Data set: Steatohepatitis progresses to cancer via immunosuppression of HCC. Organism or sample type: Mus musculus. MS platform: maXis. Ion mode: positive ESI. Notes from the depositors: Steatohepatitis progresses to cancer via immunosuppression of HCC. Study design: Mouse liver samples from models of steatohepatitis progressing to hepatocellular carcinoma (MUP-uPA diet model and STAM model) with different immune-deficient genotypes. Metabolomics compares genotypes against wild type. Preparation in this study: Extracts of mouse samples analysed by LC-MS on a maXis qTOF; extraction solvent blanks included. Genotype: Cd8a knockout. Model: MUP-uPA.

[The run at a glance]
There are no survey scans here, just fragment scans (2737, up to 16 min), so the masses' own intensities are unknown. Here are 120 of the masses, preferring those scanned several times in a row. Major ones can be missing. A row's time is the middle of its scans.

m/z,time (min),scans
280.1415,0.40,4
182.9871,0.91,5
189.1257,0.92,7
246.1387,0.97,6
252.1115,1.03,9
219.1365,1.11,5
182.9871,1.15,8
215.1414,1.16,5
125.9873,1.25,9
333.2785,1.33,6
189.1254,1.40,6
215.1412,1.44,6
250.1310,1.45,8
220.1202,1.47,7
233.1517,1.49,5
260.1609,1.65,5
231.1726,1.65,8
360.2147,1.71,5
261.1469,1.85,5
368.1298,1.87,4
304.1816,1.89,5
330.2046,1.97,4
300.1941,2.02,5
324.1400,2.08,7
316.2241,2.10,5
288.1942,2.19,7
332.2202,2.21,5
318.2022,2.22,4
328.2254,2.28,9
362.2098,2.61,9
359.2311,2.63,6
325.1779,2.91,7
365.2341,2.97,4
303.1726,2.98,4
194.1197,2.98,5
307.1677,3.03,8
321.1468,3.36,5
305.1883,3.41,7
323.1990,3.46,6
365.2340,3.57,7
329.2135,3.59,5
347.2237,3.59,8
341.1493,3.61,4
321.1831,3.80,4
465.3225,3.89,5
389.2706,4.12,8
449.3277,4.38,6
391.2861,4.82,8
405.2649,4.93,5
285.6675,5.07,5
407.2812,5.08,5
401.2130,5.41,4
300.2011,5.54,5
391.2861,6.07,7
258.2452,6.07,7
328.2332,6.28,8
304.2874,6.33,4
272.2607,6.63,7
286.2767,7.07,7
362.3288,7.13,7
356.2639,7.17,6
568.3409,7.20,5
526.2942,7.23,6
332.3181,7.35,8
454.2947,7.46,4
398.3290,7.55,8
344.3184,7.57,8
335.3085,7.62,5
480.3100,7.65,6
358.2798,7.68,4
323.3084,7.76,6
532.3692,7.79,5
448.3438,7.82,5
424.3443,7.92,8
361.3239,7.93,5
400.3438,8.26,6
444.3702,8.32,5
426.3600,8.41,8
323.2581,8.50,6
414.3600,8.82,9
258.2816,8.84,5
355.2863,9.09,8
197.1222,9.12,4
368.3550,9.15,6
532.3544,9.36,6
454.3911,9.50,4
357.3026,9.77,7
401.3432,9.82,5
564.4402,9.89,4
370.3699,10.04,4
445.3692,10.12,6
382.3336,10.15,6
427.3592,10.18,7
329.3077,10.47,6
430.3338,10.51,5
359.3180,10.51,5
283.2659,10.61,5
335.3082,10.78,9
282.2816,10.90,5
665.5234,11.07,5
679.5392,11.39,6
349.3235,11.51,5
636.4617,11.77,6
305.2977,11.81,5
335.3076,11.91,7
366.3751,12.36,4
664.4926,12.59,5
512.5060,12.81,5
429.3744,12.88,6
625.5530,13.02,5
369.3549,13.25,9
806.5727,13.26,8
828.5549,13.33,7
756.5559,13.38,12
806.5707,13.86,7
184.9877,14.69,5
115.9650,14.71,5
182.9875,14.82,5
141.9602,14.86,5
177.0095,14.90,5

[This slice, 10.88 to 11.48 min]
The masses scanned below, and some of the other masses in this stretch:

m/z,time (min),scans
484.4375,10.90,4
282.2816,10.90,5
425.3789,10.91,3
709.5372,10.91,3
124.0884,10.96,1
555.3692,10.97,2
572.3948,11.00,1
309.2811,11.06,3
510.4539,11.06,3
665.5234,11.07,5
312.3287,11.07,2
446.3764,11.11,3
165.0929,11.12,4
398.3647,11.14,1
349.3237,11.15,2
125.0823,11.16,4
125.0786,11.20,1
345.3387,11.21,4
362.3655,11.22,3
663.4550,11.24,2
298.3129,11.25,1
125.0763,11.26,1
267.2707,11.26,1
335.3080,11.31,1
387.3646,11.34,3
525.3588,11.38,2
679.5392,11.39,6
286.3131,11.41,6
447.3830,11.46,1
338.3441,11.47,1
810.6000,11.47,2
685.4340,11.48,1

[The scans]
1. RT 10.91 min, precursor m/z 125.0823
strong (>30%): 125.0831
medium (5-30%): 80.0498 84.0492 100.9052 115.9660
Tentative composition C5H9N4+. A better scan would help confirm this.

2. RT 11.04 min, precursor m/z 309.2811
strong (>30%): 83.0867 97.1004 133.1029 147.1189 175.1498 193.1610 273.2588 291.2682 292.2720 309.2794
Composition C20H37O2+; not identified further. Estimated probability 1.00.
Assigned peaks:
- 291.2682 C20H35O+ loss of H2O
- 273.2588 C20H33+ loss of 2 H2O
- 193.1610 C13H21O+ loss of C7H16O
- 147.1189 C11H15+
- 133.1029 C10H13+
- 97.1004 C7H13+
- 83.0867 C6H11+

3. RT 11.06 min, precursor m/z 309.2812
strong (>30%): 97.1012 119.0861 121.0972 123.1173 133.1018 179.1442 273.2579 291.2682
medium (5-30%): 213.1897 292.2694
Composition C20H37O2+; not identified further. Estimated probability 1.00.
Assigned peaks:
- 291.2682 C20H35O+ loss of H2O
- 273.2579 C20H33+ loss of 2 H2O
- 179.1442 C12H19O+ loss of C8H18O
- 133.1018 C10H13+
- 123.1173 C9H15+ loss of C11H22O2
- 119.0861 C9H11+
- 97.1012 C7H13+

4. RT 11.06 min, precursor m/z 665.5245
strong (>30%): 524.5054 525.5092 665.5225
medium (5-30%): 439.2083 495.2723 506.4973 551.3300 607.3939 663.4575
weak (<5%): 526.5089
C35H74N2O7P+; most likely C35H73N2O7P as [M+H]+. No structure assigned. Estimated probability 0.95.
Assigned peaks:
- 665.5225 C35H74N2O7P+ (precursor)
- 524.5054 C33H66NO3+ loss of C2H8NO4P
- 506.4973 C33H64NO2+

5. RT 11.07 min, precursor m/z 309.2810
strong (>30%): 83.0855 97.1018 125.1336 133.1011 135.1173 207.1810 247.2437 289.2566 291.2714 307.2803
Composition C20H37O2+; not identified further. Estimated probability 0.99.
Assigned peaks:
- 291.2714 C20H35O+ loss of H2O
- 247.2437 C18H31+ loss of C2H6O2
- 135.1173 C10H15+ loss of C10H22O2
- 133.1011 C10H13+
- 125.1336 C9H17+ loss of C11H20O2
- 97.1018 C7H13+
- 83.0855 C6H11+

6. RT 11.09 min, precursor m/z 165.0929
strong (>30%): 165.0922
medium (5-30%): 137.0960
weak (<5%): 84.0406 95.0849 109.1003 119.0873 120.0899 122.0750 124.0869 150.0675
Tentative composition C10H13O2+. A better scan would help confirm this. Estimated probability 0.90.
Assigned peaks:
- 165.0922 C10H13O2+ (precursor)
- 137.0960 C9H13O+ loss of CO
- 119.0873 C9H11+ loss of CH2O2
- 109.1003 C8H13+ loss of C2O2
- 95.0849 C7H11+ loss of C3H2O2

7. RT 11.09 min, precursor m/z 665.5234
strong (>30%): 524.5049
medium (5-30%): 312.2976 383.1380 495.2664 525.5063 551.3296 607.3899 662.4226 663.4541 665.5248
C35H74N2O7P+; most likely C35H73N2O7P as [M+H]+. No structure assigned. Estimated probability 0.81. Likely class: Organic phosphoric acids and derivatives.
Assigned peaks:
- 665.5248 C35H74N2O7P+ (precursor)
- 524.5049 C33H66NO3+ loss of C2H8NO4P

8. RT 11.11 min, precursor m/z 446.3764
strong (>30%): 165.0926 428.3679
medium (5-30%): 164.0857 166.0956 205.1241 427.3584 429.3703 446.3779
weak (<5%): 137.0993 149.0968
Tentative composition C29H49O3+. What was isolated is the M+1 isotope of that ion. Estimated probability 0.57.

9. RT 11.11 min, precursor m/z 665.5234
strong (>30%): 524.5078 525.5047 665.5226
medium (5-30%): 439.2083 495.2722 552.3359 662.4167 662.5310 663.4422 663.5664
C35H74N2O7P+; most likely C35H73N2O7P as [M+H]+. No structure assigned. A better scan would help confirm this. Estimated probability 0.79.
Assigned peaks:
- 665.5226 C35H74N2O7P+ (precursor)
- 525.5047 C32H65N2O3+ loss of C3H9O4P
- 524.5078 C33H66NO3+ loss of C2H8NO4P

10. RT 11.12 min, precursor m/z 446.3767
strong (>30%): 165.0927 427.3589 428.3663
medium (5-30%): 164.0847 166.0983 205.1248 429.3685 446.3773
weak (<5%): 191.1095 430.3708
Mass differences fit H2O to 428.3663. Ranked ion formulas (unconfirmed): C27H48N3O2+ 0.86; C25H53NO3P+ 0.12. The first would be C27H47N3O2 as [M+H]+. Assuming C27H48N3O2+: assigned ions: 428.3663 C27H46N3O+, 205.1248 C13H17O2+, 165.0927 C10H13O2+.

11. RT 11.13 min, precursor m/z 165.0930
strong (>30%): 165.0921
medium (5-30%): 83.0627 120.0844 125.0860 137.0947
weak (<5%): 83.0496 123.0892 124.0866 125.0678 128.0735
C10H13O2+; most likely C10H12O2 as [M+H]+. No structure assigned.

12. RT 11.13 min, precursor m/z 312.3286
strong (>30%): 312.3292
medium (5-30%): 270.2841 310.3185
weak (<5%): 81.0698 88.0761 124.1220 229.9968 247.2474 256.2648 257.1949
Tentative composition C20H42NO+. A better scan would help confirm this.

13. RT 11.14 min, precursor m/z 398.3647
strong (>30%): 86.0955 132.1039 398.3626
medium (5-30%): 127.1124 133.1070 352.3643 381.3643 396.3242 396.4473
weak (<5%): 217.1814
C24H48NO3+; most likely C24H47NO3 as [M+H]+. No structure assigned. Estimated probability 0.97.
Ranked candidates for C24H47NO3 [M+H]+:
- 4-methyl-2-(octadecanoylamino)pentanoic acid, CCCCCCCCCCCCCCCCCC(=O)NC(CC(C)C)C(=O)O (0.19)
- 2-(octadecanoylamino)hexanoic acid, CCCCCCCCCCCCCCCCCC(=O)NC(CCCC)C(=O)O (0.07)
- other (0.74)
Assigned peaks:
- 398.3626 C24H48NO3+ (precursor)
- 352.3643 C23H46NO+ loss of CH2O2
- 217.1814 C12H25O3+ loss of C12H23N
- 132.1039 C6H14NO2+
- 127.1124 C8H15O+
- 86.0955 C5H12N+

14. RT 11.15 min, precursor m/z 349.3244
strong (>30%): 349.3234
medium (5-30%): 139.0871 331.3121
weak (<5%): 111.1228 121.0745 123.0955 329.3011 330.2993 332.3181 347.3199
Mass differences fit H2O to 331.3121.

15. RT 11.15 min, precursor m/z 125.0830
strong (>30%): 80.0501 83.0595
C5H9N4+; most likely C5H8N4 as [M+H]+. No structure assigned. Estimated probability 0.75.
Assigned peaks:
- 83.0595 C4H7N2+ loss of CH2N2

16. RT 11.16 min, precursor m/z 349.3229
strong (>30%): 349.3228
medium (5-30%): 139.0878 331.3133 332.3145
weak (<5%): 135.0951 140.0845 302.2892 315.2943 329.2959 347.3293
Tentative composition C22H41N2O+. Estimated probability 0.59.
Ranked candidates for C22H40N2O [M+H]+:
- 1-(2-heptadec-2-enyl-1H-imidazol-5-yl)ethanol, CCCCCCCCCCCCCCC=CCc1ncc(C(C)O)[nH]1 (0.07)
- 1-(2-heptadec-1-enyl-1H-imidazol-5-yl)ethanol, CCCCCCCCCCCCCCCC=Cc1ncc(C(C)O)[nH]1 (0.06)
- 2-(2-heptadec-1-enyl-1H-imidazol-5-yl)ethanol, CCCCCCCCCCCCCCCC=Cc1ncc(CCO)[nH]1 (0.05)
- other (0.82)
Assigned peaks:
- 349.3228 C22H41N2O+ (precursor)
- 331.3133 C22H39N2+ loss of H2O
- 302.2892 C21H36N+ loss of CH5NO
- 139.0878 C7H11N2O+

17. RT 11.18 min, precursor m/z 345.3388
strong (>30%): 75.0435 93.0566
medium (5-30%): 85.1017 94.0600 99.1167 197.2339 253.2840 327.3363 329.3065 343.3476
Tentatively the lipid MG O-18:0 (C21H44O3, [M+H]+). Estimated probability 0.65.
Assigned peaks:
- 329.3065 C20H41O3+ loss of CH4
- 99.1167 C7H15+
- 93.0566 C3H9O3+
- 85.1017 C6H13+
- 75.0435 C3H7O2+

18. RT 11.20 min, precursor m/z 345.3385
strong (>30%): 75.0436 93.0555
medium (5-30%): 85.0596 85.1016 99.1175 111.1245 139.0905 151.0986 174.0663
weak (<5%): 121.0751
Likely the lipid MG O-18:0 (C21H44O3, [M+H]+). Estimated probability 0.82.
Assigned peaks:
- 99.1175 C7H15+
- 93.0555 C3H9O3+
- 85.1016 C6H13+
- 75.0436 C3H7O2+

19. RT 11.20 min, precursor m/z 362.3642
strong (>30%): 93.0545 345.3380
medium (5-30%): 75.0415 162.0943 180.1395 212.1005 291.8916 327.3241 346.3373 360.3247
Comes out with scan 18, and the two masses fit one molecule, C21H44O3, as [M+H]+ there and [M+NH4]+ here. The ion is then C21H48NO3+.
Assigned peaks:
- 346.3373 C20H44NO3+ loss of CH4
- 345.3380 C21H45O3+ loss of NH3
- 93.0545 C3H9O3+

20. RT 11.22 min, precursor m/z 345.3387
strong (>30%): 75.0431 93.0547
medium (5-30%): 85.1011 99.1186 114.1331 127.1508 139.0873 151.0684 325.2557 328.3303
Likely the lipid MG O-18:0 (C21H44O3, [M+H]+). Estimated probability 0.77.
Assigned peaks:
- 127.1508 C9H19+
- 99.1186 C7H15+
- 93.0547 C3H9O3+
- 85.1011 C6H13+
- 75.0431 C3H7O2+

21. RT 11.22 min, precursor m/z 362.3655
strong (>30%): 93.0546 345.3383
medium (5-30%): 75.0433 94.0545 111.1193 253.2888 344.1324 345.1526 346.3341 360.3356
Elutes with scan 18, and together they fit one molecule, C21H44O3, as [M+H]+ there and [M+NH4]+ here. So this ion is probably C21H48NO3+.
Assigned peaks:
- 346.3341 C20H44NO3+ loss of CH4
- 345.3383 C21H45O3+ loss of NH3
- 253.2888 C18H37+
- 111.1193 C8H15+
- 93.0546 C3H9O3+
- 75.0433 C3H7O2+

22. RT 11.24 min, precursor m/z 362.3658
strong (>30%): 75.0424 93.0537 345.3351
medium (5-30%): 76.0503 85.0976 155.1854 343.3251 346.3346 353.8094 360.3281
Comes out with scan 18, and the two masses fit one molecule, C21H44O3, as [M+H]+ there and [M+NH4]+ here. So this ion is probably C21H48NO3+.
Assigned peaks:
- 346.3346 C20H44NO3+ loss of CH4
- 345.3351 C21H45O3+ loss of NH3
- 93.0537 C3H9O3+

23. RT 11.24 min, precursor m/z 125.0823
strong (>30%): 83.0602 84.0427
C5H9N4+; most likely C5H8N4 as [M+H]+. No structure assigned. A better scan would help confirm this. Estimated probability 0.78.
Ranked candidates for C5H8N4 [M+H]+:
- N-prop-2-enyl-2H-triazol-4-amine, C=CCNc1cn[nH]n1 (0.10)
- 3-prop-2-enyl-2H-tetrazine, C=CCN1N=CC=NN1 (0.03)
- 5,6-dimethyl-1,2,4-triazin-3-amine, Cc1nnc(N)nc1C (0.03)
- other (0.84)
Assigned peaks:
- 83.0602 C4H7N2+ loss of CH2N2

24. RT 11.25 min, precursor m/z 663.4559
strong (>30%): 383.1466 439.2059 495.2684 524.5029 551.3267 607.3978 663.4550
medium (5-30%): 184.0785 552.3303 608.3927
C42H64O4P+; most likely C42H63O4P as [M+H]+. No structure assigned.

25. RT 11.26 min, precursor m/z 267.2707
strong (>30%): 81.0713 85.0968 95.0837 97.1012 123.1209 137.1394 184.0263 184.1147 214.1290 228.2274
Tentatively the lipid FOH 18:2 (C18H34O, [M+H]+). Much of the strong signal is not assigned to this ion.

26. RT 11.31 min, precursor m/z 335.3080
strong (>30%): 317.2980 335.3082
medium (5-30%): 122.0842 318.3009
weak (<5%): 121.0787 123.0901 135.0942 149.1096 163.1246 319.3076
C21H39N2O+; most likely C21H38N2O as [M+H]+. No structure assigned. Estimated probability 0.96.
Assigned peaks:
- 335.3082 C21H39N2O+ (precursor)
- 317.2980 C21H37N2+ loss of H2O

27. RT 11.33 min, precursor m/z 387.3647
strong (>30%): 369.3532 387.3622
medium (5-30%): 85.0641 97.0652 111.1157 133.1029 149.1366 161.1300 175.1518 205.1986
Composition C27H47O+; not identified further. Estimated probability 0.98.
Assigned peaks:
- 387.3622 C27H47O+ (precursor)
- 369.3532 C27H45+ loss of H2O
- 205.1986 C15H25+ loss of C12H22O
- 133.1029 C10H13+
- 97.0652 C6H9O+
- 85.0641 C5H9O+

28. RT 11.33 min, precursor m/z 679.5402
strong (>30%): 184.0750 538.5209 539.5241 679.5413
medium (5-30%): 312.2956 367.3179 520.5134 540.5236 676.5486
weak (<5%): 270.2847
Tentative composition C36H76N2O7P+. Estimated probability 0.52.
Assigned peaks:
- 679.5413 C36H76N2O7P+ (precursor)
- 538.5209 C34H68NO3+ loss of C2H8NO4P
- 520.5134 C34H66NO2+

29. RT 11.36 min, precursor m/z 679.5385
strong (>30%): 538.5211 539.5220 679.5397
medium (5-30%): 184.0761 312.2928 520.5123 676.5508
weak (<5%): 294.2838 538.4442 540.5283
Composition C36H76N2O7P+; not identified further. Estimated probability 0.99. Likely class: Organic phosphoric acids and derivatives.
Assigned peaks:
- 679.5397 C36H76N2O7P+ (precursor)
- 538.5211 C34H68NO3+ loss of C2H8NO4P
- 520.5123 C34H66NO2+
- 312.2928 C19H38NO2+
- 294.2838 C19H36NO+

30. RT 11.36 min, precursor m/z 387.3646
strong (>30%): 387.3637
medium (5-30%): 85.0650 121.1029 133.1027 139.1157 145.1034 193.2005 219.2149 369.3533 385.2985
Tentative composition C27H47O+.

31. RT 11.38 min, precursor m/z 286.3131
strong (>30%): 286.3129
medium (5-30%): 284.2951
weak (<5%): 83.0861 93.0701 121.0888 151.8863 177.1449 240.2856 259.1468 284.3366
Tentative composition C18H40NO+. A better scan would help confirm this.

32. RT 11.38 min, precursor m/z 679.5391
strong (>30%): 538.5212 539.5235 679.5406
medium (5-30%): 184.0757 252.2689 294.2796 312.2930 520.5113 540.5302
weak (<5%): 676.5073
Composition C36H76N2O7P+; not identified further. Estimated probability 0.99. Likely class: Organic phosphoric acids and derivatives.
Assigned peaks:
- 679.5406 C36H76N2O7P+ (precursor)
- 538.5212 C34H68NO3+ loss of C2H8NO4P
- 520.5113 C34H66NO2+
- 312.2930 C19H38NO2+
- 294.2796 C19H36NO+
- 252.2689 C17H34N+

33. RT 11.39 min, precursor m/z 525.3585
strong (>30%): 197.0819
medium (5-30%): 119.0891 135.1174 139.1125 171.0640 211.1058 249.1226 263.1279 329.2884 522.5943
Not annotated.

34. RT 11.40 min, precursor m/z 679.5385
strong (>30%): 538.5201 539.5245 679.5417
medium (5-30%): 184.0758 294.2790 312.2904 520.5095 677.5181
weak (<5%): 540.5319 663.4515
Composition C36H76N2O7P+; not identified further. Estimated probability 0.99.
Assigned peaks:
- 679.5417 C36H76N2O7P+ (precursor)
- 538.5201 C34H68NO3+ loss of C2H8NO4P
- 312.2904 C19H38NO2+
- 294.2790 C19H36NO+

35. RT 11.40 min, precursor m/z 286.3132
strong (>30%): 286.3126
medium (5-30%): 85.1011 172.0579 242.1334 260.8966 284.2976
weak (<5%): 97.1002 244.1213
Tentative composition C18H40NO+. A better scan would help confirm this.

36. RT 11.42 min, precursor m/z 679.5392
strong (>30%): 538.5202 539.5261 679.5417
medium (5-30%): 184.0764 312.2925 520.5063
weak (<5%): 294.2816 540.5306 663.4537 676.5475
Composition C36H76N2O7P+; not identified further. Estimated probability 0.99. Likely class: Organic phosphoric acids and derivatives.
Assigned peaks:
- 679.5417 C36H76N2O7P+ (precursor)
- 538.5202 C34H68NO3+ loss of C2H8NO4P
- 312.2925 C19H38NO2+
- 294.2816 C19H36NO+

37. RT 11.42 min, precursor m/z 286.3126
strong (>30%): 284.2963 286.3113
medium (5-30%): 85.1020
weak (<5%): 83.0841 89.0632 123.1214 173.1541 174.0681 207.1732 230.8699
Tentative composition C18H40NO+.

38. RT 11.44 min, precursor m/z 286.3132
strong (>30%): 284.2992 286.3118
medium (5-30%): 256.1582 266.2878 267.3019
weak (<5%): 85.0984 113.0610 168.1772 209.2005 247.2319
Composition C18H40NO+; not identified further. A better scan would help confirm this.

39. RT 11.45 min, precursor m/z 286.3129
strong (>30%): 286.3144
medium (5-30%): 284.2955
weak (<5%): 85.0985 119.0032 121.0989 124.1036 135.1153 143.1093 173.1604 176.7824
Composition C18H40NO+; not identified further. A better scan would help confirm this.

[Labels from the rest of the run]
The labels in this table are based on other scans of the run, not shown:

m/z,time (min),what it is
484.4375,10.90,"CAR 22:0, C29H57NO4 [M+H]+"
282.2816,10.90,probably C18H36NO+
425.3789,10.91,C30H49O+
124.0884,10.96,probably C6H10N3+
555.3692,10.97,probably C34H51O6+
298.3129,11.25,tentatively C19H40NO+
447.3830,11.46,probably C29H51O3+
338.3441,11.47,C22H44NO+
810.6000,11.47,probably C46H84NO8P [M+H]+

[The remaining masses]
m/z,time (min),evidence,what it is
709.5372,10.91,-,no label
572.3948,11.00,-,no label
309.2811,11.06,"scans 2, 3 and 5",C20H37O2+
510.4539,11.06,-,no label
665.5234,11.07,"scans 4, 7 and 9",probably C35H73N2O7P [M+H]+
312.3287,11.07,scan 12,tentatively C20H42NO+
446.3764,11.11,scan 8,perhaps an isotope peak of C29H49O3+
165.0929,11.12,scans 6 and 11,probably C10H12O2 [M+H]+
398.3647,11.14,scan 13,probably C24H47NO3 [M+H]+
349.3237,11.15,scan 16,tentatively C22H41N2O+
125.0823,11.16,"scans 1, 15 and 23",probably C5H8N4 [M+H]+
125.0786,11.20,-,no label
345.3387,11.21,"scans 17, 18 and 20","likely MG O-18:0, C21H44O3 [M+H]+"
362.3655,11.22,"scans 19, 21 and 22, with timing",probably [M+NH4]+ of the molecule that gives 345.3387 (likely MG O-18:0)
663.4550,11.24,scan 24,probably C42H63O4P [M+H]+
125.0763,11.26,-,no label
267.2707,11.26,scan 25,"tentatively FOH 18:2, C18H34O [M+H]+ (the spectrum may be mixed)"
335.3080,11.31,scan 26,probably C21H38N2O [M+H]+
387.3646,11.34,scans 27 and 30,C27H47O+
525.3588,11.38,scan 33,no label
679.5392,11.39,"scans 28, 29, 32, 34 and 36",tentatively C36H76N2O7P+
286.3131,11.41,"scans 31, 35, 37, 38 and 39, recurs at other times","tentatively C18H40NO+ (perhaps background, or a peak's tail)"
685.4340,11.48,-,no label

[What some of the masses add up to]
- At 11.21 min, 2 masses probably come from one molecule, likely MG O-18:0 (C21H44O3): 345.3387 [M+H]+ and 362.3655 [M+NH4]+.